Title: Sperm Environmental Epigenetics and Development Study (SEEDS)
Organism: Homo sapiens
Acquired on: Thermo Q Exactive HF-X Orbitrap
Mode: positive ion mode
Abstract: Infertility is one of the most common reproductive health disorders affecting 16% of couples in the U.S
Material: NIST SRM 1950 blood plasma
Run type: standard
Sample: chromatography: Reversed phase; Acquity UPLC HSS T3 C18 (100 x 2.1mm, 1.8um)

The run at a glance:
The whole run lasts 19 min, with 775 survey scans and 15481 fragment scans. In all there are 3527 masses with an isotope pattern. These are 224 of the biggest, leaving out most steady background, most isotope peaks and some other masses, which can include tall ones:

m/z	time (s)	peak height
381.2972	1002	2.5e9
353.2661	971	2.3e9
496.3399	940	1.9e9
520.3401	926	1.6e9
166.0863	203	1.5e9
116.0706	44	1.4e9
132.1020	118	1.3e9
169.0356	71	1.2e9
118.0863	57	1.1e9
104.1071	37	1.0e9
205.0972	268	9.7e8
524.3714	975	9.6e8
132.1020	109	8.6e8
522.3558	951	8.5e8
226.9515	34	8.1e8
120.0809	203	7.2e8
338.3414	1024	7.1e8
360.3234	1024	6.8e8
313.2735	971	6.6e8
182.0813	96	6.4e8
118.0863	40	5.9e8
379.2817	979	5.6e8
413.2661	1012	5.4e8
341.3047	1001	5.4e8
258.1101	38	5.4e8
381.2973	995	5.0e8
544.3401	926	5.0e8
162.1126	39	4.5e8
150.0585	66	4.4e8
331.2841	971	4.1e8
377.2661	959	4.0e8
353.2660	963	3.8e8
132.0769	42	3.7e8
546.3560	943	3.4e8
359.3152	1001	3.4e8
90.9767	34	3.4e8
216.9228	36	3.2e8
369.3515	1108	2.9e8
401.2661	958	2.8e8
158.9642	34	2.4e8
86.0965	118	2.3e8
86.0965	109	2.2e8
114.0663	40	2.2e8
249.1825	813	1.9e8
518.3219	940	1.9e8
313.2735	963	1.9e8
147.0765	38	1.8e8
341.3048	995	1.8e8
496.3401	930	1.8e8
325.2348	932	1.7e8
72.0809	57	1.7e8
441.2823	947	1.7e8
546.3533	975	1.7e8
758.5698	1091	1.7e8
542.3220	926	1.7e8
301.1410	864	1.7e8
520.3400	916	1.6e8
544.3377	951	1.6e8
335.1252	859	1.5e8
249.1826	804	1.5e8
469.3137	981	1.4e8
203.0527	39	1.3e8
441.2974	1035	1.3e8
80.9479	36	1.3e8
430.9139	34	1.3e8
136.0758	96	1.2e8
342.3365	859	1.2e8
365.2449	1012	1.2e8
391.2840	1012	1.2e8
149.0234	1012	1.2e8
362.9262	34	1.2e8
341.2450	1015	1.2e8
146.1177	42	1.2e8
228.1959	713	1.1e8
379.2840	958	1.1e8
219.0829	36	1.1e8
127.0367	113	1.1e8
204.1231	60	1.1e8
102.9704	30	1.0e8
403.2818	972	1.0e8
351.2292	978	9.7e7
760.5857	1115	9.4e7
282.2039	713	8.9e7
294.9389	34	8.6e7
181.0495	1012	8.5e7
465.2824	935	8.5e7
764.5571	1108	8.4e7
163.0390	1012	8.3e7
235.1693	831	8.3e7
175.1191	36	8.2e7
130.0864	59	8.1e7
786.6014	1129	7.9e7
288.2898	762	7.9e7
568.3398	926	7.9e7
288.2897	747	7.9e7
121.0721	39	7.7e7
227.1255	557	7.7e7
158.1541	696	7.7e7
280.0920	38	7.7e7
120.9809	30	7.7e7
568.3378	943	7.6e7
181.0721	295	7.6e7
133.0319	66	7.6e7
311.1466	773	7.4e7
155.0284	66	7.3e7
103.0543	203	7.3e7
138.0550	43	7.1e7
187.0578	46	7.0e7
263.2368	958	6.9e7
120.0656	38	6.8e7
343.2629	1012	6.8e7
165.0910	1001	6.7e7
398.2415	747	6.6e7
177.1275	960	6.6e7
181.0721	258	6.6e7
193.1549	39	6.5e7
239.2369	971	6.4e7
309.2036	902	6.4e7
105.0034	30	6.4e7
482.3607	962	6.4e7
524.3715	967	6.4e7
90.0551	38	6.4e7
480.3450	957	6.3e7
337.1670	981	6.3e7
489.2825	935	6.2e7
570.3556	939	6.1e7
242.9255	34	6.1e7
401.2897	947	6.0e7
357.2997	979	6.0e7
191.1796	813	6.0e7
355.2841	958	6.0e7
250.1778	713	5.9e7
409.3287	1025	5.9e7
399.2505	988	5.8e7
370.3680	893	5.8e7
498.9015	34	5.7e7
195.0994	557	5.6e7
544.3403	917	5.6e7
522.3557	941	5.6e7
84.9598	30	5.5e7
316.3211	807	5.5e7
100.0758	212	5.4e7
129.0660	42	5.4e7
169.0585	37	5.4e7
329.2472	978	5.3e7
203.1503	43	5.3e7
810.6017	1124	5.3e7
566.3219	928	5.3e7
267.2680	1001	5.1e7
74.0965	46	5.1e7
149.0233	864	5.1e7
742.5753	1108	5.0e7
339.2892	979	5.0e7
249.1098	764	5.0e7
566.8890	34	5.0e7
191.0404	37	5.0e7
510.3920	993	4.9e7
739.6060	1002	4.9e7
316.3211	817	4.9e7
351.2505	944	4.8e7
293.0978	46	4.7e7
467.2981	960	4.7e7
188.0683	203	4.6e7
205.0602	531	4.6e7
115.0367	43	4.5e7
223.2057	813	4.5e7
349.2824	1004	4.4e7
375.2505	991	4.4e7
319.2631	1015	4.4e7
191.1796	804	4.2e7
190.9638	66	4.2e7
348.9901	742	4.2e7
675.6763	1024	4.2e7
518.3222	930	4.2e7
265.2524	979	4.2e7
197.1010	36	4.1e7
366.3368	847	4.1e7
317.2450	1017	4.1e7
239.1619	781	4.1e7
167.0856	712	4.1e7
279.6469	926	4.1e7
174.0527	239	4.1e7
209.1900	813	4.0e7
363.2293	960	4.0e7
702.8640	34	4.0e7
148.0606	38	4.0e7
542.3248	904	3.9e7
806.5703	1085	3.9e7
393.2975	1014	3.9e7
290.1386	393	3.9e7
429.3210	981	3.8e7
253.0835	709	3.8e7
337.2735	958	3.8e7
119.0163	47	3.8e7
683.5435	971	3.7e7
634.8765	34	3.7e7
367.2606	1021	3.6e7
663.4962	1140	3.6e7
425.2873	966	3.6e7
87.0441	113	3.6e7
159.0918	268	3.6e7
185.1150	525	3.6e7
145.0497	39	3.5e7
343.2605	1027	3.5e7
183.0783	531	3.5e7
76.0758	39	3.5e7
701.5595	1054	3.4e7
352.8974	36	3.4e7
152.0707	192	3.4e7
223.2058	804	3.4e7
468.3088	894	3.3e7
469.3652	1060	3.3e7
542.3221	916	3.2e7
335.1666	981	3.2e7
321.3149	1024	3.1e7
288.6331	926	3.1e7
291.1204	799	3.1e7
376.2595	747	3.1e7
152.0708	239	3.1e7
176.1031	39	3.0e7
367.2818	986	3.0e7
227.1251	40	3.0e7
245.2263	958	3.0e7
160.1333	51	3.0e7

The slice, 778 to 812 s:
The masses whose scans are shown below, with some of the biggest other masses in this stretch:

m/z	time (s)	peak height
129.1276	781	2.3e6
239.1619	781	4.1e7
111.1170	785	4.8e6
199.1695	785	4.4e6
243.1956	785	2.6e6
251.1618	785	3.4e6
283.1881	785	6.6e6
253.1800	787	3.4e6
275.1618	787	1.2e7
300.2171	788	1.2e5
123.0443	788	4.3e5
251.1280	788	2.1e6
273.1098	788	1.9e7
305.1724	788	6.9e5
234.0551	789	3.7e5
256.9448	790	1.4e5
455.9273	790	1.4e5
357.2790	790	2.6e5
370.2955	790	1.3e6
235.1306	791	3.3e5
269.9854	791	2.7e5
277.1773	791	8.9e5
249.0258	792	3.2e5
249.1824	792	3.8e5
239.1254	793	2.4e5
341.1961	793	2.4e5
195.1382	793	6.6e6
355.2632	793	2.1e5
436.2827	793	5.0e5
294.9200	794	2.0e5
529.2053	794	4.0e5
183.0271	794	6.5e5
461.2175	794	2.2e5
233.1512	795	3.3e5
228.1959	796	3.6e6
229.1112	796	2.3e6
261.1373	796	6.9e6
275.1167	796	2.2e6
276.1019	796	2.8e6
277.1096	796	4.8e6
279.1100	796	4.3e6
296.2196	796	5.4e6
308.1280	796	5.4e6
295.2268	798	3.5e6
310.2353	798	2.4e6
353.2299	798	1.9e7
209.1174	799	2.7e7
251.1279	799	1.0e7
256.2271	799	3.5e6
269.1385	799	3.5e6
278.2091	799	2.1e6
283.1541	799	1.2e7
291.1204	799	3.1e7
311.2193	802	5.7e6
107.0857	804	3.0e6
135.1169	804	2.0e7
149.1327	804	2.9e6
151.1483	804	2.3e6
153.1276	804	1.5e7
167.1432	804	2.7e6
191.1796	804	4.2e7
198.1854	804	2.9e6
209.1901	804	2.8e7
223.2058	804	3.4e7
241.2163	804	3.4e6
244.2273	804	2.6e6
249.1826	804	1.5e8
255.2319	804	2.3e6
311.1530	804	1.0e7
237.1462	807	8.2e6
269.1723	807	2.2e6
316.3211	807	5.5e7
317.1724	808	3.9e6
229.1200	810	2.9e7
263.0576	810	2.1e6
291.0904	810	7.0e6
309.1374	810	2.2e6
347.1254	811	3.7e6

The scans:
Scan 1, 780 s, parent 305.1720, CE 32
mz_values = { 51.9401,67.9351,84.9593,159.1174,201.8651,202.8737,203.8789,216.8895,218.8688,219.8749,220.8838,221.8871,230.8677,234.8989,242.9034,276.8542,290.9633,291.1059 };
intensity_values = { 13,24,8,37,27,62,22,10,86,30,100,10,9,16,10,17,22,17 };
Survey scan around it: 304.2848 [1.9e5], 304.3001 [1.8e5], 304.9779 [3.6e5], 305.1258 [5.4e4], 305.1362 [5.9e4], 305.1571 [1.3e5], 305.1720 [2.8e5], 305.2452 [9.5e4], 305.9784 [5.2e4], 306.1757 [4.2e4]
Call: Formula: undetermined. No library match. The spectrum may be mixed.

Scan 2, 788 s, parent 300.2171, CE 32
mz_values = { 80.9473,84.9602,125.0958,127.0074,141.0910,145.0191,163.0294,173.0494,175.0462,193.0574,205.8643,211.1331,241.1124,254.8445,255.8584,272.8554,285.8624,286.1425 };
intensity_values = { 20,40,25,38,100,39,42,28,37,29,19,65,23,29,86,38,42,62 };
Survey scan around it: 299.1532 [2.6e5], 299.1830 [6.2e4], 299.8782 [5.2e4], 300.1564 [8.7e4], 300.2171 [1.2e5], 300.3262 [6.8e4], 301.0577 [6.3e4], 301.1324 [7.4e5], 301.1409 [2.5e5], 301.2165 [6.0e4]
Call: Low-mass fragments fit 141.0910 C8H13O2+, 125.0958 C8H13O+. Formula: undetermined. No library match. The spectrum may be mixed.

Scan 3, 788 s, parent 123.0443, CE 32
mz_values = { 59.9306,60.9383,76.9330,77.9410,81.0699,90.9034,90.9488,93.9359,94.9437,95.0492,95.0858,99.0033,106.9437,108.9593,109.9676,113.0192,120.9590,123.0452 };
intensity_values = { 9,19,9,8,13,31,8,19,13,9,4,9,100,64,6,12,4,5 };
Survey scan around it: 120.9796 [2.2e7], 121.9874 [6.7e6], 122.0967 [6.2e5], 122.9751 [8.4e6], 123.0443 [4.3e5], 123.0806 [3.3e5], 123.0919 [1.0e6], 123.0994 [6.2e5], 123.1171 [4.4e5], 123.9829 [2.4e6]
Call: Composition C7H7O2+; not identified further. May be an in-source fragment. Some main peaks are unassigned, so the spectrum may be mixed. The spectrum may be mixed.

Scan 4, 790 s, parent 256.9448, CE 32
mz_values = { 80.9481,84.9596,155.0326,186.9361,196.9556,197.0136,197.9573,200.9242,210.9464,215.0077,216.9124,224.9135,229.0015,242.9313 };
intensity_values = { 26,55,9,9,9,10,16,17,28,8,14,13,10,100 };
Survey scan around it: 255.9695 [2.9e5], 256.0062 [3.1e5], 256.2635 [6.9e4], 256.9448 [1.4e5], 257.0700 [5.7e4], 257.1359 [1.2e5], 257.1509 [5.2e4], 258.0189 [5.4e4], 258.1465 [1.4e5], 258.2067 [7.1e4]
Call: Reads as inorganic or metal-containing ion. The spectrum may be mixed.

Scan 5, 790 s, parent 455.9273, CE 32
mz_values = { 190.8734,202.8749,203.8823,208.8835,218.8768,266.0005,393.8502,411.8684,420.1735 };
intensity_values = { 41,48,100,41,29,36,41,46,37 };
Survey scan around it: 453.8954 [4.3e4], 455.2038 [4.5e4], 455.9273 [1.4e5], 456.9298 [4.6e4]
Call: Reads as inorganic or metal-containing ion.

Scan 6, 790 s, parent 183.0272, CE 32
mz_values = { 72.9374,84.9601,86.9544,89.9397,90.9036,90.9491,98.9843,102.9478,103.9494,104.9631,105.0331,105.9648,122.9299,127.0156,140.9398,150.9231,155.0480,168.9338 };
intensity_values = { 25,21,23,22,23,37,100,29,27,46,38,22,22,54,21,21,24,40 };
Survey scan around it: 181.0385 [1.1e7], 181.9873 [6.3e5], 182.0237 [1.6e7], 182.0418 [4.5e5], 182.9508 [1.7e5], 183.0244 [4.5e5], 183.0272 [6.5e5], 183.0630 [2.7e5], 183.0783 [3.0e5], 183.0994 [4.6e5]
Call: Reads as inorganic or metal-containing ion. The spectrum may be mixed.

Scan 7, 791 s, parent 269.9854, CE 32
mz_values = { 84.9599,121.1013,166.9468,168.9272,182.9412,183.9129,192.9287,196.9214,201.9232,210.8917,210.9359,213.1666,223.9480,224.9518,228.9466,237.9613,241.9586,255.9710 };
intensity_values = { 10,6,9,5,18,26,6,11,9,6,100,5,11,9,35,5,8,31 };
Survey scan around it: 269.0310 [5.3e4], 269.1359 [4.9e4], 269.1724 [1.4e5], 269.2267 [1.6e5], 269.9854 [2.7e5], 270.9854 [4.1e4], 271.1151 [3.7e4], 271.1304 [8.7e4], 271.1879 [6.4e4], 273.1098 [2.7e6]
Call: Reads as inorganic or metal-containing ion.

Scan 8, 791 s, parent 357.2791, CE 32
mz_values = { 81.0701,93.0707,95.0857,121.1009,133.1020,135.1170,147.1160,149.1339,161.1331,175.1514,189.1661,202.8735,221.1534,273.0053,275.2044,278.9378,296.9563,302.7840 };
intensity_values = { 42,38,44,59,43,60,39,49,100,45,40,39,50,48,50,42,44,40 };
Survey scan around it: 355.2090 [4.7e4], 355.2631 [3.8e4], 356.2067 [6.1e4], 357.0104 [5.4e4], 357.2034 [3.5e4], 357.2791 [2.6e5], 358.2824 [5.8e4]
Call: Composition C24H37O2+; not identified further.

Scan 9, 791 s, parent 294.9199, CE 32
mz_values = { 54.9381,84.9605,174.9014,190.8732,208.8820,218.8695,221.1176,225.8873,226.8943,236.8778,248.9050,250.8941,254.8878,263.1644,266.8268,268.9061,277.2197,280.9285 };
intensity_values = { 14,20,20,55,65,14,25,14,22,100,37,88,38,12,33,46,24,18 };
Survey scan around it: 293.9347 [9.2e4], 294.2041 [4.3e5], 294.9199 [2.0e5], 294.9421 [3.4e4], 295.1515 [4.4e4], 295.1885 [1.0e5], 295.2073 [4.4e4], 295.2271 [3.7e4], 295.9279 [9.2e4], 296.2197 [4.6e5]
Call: Reads as inorganic or metal-containing ion. The spectrum may be mixed.

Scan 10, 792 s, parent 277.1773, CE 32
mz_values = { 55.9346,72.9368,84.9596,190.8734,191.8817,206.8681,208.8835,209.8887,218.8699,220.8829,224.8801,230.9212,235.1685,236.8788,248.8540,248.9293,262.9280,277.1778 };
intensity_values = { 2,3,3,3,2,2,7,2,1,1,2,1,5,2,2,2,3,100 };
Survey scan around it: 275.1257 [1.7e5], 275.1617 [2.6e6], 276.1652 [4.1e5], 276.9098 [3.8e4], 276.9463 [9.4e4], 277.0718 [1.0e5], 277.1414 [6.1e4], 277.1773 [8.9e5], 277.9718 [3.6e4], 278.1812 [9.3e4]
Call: Reads as inorganic or metal-containing ion.

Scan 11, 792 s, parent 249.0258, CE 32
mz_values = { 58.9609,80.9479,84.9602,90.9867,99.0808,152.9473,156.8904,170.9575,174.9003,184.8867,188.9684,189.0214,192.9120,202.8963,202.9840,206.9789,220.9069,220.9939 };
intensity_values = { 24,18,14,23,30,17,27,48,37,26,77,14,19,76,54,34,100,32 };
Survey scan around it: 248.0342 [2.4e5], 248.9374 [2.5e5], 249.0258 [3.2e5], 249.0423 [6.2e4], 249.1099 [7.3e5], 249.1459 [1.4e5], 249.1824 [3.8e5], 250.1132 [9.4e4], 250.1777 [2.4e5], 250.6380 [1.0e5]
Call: Reads as inorganic or metal-containing ion. The spectrum may be mixed.

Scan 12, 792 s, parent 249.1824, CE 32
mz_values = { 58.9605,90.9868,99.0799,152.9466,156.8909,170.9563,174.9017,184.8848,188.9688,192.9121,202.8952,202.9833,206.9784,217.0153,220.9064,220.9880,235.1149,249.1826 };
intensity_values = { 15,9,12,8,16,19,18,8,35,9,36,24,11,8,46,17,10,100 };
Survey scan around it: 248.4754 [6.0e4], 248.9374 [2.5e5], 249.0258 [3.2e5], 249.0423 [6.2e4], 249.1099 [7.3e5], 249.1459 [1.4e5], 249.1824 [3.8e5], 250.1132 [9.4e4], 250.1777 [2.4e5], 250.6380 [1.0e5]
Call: Reads as inorganic or metal-containing ion. The spectrum may be mixed.

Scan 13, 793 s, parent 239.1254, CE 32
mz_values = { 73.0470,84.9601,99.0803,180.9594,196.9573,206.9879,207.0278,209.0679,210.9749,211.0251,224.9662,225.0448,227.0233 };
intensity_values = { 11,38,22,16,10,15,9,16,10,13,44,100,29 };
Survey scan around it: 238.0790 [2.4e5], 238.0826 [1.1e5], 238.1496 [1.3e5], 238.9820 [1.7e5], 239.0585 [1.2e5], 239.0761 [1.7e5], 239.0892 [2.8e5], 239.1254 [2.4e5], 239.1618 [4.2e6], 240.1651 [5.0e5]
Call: Reads as siloxane background ion. The spectrum may be mixed.

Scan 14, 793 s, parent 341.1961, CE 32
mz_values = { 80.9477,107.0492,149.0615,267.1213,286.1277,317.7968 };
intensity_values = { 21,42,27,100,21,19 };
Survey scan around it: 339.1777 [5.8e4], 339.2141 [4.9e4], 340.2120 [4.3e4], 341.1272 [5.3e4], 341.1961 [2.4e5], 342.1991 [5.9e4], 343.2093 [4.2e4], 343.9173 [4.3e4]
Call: Best ion formula, uncertain: C18H29O6+. Another ion of the same compound would help confirm this.

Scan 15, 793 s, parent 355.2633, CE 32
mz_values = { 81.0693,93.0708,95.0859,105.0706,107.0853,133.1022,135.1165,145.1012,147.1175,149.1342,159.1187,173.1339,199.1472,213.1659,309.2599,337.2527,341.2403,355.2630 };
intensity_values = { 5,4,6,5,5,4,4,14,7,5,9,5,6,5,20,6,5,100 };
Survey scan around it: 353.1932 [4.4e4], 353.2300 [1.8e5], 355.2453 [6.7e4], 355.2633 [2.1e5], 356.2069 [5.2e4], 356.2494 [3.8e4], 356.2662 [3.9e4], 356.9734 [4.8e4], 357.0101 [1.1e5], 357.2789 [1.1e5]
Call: Composition C24H35O2+; not identified further. A better scan would help confirm this.

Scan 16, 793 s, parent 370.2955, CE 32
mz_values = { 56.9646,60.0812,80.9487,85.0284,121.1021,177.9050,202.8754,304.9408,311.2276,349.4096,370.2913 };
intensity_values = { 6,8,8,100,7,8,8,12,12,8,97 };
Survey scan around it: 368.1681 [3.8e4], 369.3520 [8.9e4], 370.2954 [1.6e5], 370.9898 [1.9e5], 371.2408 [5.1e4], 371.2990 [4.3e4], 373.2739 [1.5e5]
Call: Ranked ion formulas (unconfirmed): C21H40NO4+, score 0.56. Assuming C21H40NO4+: fragments: 121.1021 C9H13+, 85.0284 C4H5O2+, 60.0812 C3H10N+. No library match. The spectrum may be mixed.

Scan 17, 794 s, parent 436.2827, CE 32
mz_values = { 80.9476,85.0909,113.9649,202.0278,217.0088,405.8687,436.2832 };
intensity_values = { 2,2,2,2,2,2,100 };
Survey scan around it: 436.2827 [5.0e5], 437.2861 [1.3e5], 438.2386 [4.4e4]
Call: Composition C26H39NNaO3+; not identified further. Another ion of the same compound would help confirm this.

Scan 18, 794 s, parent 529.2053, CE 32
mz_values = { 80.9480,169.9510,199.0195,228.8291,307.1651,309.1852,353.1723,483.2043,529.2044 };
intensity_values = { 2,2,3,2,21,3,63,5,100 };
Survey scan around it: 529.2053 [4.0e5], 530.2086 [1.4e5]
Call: Best ion formula, uncertain: C26H34NaO10+. A better scan would help confirm this.
Peak assignments:
309.1852 C21H25O2+
353.1723 C20H26NaO4+
529.2044 C26H34NaO10+ (precursor)

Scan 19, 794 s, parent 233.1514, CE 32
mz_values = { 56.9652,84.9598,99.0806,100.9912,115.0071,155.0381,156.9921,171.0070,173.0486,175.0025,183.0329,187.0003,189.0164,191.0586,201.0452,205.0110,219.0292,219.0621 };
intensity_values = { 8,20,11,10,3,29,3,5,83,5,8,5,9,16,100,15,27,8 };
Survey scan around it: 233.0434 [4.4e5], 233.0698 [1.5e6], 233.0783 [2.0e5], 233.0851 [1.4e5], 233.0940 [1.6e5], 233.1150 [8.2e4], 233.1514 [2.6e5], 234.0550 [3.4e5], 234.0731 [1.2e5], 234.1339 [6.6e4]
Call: Composition C13H22NaO2+; not identified further. Another ion of the same compound would help confirm this. Some main peaks are unassigned, so the spectrum may be mixed. The spectrum may be mixed.

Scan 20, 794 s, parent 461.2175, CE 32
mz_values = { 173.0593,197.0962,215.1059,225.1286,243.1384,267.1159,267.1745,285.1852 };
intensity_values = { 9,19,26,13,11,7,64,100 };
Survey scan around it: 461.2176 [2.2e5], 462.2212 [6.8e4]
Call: Likely formula C25H32O8 ([M+H]+, ion C25H33O8+).
Peak assignments:
173.0593 C11H9O2+
197.0962 C14H13O+
215.1059 C14H15O2+
225.1286 C16H17O+
243.1384 C16H19O2+
267.1745 C19H23O+
285.1852 C19H25O2+

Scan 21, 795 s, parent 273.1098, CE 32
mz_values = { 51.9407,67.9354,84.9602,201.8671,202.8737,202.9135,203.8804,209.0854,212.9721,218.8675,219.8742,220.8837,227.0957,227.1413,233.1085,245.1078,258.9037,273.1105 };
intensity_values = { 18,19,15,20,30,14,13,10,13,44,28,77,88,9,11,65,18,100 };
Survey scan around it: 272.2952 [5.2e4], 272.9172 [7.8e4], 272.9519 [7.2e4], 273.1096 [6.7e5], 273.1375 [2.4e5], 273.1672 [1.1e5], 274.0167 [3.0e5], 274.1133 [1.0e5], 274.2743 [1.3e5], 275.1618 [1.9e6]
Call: Reads as inorganic or metal-containing ion. A better scan would help confirm this.

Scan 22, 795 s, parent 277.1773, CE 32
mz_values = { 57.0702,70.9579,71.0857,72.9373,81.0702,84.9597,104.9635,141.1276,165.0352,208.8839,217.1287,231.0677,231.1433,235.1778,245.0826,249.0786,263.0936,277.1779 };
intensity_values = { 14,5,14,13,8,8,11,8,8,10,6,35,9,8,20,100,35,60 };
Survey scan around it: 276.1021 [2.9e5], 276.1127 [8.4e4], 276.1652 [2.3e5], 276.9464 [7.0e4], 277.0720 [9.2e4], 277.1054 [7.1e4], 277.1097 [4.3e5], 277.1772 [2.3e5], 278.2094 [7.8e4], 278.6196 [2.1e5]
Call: Reads as inorganic or metal-containing ion. A better scan would help confirm this. The spectrum may be mixed.

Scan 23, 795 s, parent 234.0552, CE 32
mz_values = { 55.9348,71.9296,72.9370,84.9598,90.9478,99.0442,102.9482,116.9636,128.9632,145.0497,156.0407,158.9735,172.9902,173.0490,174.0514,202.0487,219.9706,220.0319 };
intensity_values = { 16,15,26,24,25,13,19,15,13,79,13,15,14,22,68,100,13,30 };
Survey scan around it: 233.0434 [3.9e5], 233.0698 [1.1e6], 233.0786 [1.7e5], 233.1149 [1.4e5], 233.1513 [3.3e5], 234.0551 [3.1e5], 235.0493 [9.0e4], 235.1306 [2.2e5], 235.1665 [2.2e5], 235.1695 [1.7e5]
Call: Low-mass fragments fit 145.0497 C6H9O4+, 99.0442 C5H7O2+. Formula: undetermined. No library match.

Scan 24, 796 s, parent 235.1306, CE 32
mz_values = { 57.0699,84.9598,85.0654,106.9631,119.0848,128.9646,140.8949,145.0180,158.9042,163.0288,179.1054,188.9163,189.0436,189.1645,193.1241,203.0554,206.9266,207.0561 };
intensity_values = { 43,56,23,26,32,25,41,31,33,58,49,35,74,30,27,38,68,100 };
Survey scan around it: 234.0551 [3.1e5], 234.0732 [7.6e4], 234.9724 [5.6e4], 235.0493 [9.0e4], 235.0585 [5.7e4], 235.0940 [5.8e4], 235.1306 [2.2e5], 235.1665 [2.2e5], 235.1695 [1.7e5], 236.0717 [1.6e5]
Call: Best ion formula, uncertain: C12H20NaO3+. This spectrum alone may not be enough to confirm it. The spectrum may be mixed.

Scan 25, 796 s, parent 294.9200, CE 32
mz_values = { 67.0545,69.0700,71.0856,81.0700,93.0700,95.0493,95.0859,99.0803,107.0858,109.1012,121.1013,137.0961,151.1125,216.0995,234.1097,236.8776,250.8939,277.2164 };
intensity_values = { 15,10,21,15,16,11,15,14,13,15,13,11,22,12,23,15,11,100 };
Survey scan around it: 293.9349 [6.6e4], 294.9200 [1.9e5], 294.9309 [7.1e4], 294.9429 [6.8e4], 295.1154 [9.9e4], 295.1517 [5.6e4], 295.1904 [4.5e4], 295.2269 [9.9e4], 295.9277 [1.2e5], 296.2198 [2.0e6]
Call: Reads as inorganic or metal-containing ion. A better scan would help confirm this. The spectrum may be mixed.

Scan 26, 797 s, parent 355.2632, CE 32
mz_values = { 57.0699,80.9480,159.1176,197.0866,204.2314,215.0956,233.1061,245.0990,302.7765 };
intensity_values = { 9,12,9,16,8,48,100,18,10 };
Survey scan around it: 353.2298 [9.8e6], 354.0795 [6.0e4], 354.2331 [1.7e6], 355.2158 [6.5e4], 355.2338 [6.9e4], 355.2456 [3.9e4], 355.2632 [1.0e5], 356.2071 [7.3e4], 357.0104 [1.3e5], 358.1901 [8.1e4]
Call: Composition C24H35O2+; not identified further. A better scan would help confirm this. The spectrum may be mixed.

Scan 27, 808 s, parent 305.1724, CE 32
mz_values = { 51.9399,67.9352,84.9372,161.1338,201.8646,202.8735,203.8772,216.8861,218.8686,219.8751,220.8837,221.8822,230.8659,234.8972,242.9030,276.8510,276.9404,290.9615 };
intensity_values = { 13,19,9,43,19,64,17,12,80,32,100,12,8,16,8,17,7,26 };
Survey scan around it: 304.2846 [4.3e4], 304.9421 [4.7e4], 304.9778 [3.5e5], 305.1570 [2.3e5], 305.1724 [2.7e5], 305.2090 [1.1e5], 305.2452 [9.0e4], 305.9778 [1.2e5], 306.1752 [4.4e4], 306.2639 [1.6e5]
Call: Best ion formula, uncertain: C16H26NaO4+. Another ion of the same compound would help confirm this. Some main peaks are unassigned, so the spectrum may be mixed. The spectrum may be mixed.

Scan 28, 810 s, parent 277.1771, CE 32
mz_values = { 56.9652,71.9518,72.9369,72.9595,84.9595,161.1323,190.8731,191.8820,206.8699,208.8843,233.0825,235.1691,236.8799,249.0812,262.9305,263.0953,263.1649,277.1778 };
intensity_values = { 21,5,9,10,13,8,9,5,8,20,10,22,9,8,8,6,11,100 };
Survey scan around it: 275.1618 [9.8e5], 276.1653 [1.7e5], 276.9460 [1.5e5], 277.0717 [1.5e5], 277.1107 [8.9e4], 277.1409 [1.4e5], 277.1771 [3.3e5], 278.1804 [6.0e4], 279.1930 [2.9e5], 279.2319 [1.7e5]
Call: Reads as inorganic or metal-containing ion. A better scan would help confirm this. The spectrum may be mixed.

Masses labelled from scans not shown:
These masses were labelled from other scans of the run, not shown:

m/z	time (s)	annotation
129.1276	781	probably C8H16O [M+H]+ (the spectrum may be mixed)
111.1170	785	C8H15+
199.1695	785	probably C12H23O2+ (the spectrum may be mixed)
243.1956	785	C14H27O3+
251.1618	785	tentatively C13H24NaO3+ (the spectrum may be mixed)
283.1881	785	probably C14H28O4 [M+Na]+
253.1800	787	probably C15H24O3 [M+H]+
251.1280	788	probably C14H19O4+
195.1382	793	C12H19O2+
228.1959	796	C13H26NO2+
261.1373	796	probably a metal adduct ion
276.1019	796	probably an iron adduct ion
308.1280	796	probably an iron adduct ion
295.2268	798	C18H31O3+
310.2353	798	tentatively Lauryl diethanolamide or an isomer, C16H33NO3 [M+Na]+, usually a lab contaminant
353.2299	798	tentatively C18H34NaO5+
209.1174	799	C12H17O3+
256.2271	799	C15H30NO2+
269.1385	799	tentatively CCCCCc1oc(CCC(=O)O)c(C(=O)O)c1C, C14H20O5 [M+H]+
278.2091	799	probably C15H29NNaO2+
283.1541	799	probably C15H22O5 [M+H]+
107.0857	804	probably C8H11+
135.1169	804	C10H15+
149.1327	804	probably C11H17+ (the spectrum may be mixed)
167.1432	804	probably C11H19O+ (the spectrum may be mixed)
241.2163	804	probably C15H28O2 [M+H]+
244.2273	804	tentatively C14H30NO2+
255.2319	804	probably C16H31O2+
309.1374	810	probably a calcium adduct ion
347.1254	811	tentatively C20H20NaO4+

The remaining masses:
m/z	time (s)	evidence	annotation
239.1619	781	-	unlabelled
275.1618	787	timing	probably [M+Na]+ of the molecule that gives 253.1800 (C15H24O3)
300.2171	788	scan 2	unlabelled
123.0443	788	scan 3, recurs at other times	probably C7H7O2+ (the spectrum may be mixed) (perhaps background, or a peak's tail)
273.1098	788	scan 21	probably an inorganic or metal-containing ion
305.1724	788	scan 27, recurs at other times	tentatively C16H26NaO4+ (the spectrum may be mixed) (perhaps background, or a peak's tail)
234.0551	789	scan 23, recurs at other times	unlabelled (perhaps background, or a peak's tail)
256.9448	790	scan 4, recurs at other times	probably an inorganic or metal-containing ion (perhaps background, or a peak's tail)
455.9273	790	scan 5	probably an inorganic or metal-containing ion
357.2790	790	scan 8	probably C24H37O2+
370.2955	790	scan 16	unlabelled
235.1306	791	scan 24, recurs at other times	tentatively C12H20NaO3+ (the spectrum may be mixed) (perhaps background, or a peak's tail)
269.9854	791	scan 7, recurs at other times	probably an inorganic or metal-containing ion (perhaps background, or a peak's tail)
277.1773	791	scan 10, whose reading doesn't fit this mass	unlabelled
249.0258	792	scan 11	probably an inorganic or metal-containing ion
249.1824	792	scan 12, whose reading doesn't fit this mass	unlabelled
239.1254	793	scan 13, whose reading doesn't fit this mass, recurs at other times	unlabelled (perhaps background, or a peak's tail)
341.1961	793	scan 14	tentatively C18H29O6+
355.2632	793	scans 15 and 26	probably C24H35O2+
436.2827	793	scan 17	probably C26H39NNaO3+
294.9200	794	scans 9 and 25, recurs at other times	probably an inorganic or metal-containing ion (perhaps background, or a peak's tail)
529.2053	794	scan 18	tentatively C26H34NaO10+
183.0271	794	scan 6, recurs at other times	probably an inorganic or metal-containing ion (perhaps background, or a peak's tail)
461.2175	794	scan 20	probably C25H32O8 [M+H]+
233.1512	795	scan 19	probably C13H22NaO2+ (the spectrum may be mixed)
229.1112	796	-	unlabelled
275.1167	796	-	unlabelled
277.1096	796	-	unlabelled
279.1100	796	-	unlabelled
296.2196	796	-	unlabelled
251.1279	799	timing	probably [M+H-H2O]+ of the molecule that gives 269.1385 (tentatively CCCCCc1oc(CCC(=O)O)c(C(=O)O)c1C)
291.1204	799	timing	probably [M+Na]+ of the molecule that gives 269.1385 (tentatively CCCCCc1oc(CCC(=O)O)c(C(=O)O)c1C)
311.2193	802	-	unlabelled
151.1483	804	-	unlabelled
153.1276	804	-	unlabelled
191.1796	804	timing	probably [M+H-2H2O]+ of the molecule that gives 244.2273 (tentatively C14H26O2)
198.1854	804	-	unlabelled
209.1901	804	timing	probably [M+H-H2O]+ of the molecule that gives 244.2273 (tentatively C14H26O2)
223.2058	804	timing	probably [M+H-H2O]+ of the molecule that gives 241.2163 (C15H28O2)
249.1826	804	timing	probably [M+Na]+ of the molecule that gives 244.2273 (tentatively C14H26O2)
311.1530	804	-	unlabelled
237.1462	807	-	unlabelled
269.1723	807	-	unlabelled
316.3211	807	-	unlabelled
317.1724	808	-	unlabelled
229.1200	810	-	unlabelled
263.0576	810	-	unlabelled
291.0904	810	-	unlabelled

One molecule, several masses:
- At 787 s, 2 masses probably come from one molecule, C15H24O3: 253.1800 [M+H]+ and 275.1618 [M+Na]+.
- At 799 s, 3 masses probably come from one molecule, tentatively CCCCCc1oc(CCC(=O)O)c(C(=O)O)c1C (C14H20O5): 269.1385 [M+H]+, 291.1204 [M+Na]+ and 251.1279 [M+H-H2O]+.
- At 804 s, 2 masses probably come from one molecule, C15H28O2: 241.2163 [M+H]+ and 223.2058 [M+H-H2O]+.
- At 804 s, 4 masses probably come from one molecule, C14H26O2: 244.2273 [M+NH4]+, 249.1826 [M+Na]+, 209.1901 [M+H-H2O]+ and 191.1796 [M+H-2H2O]+.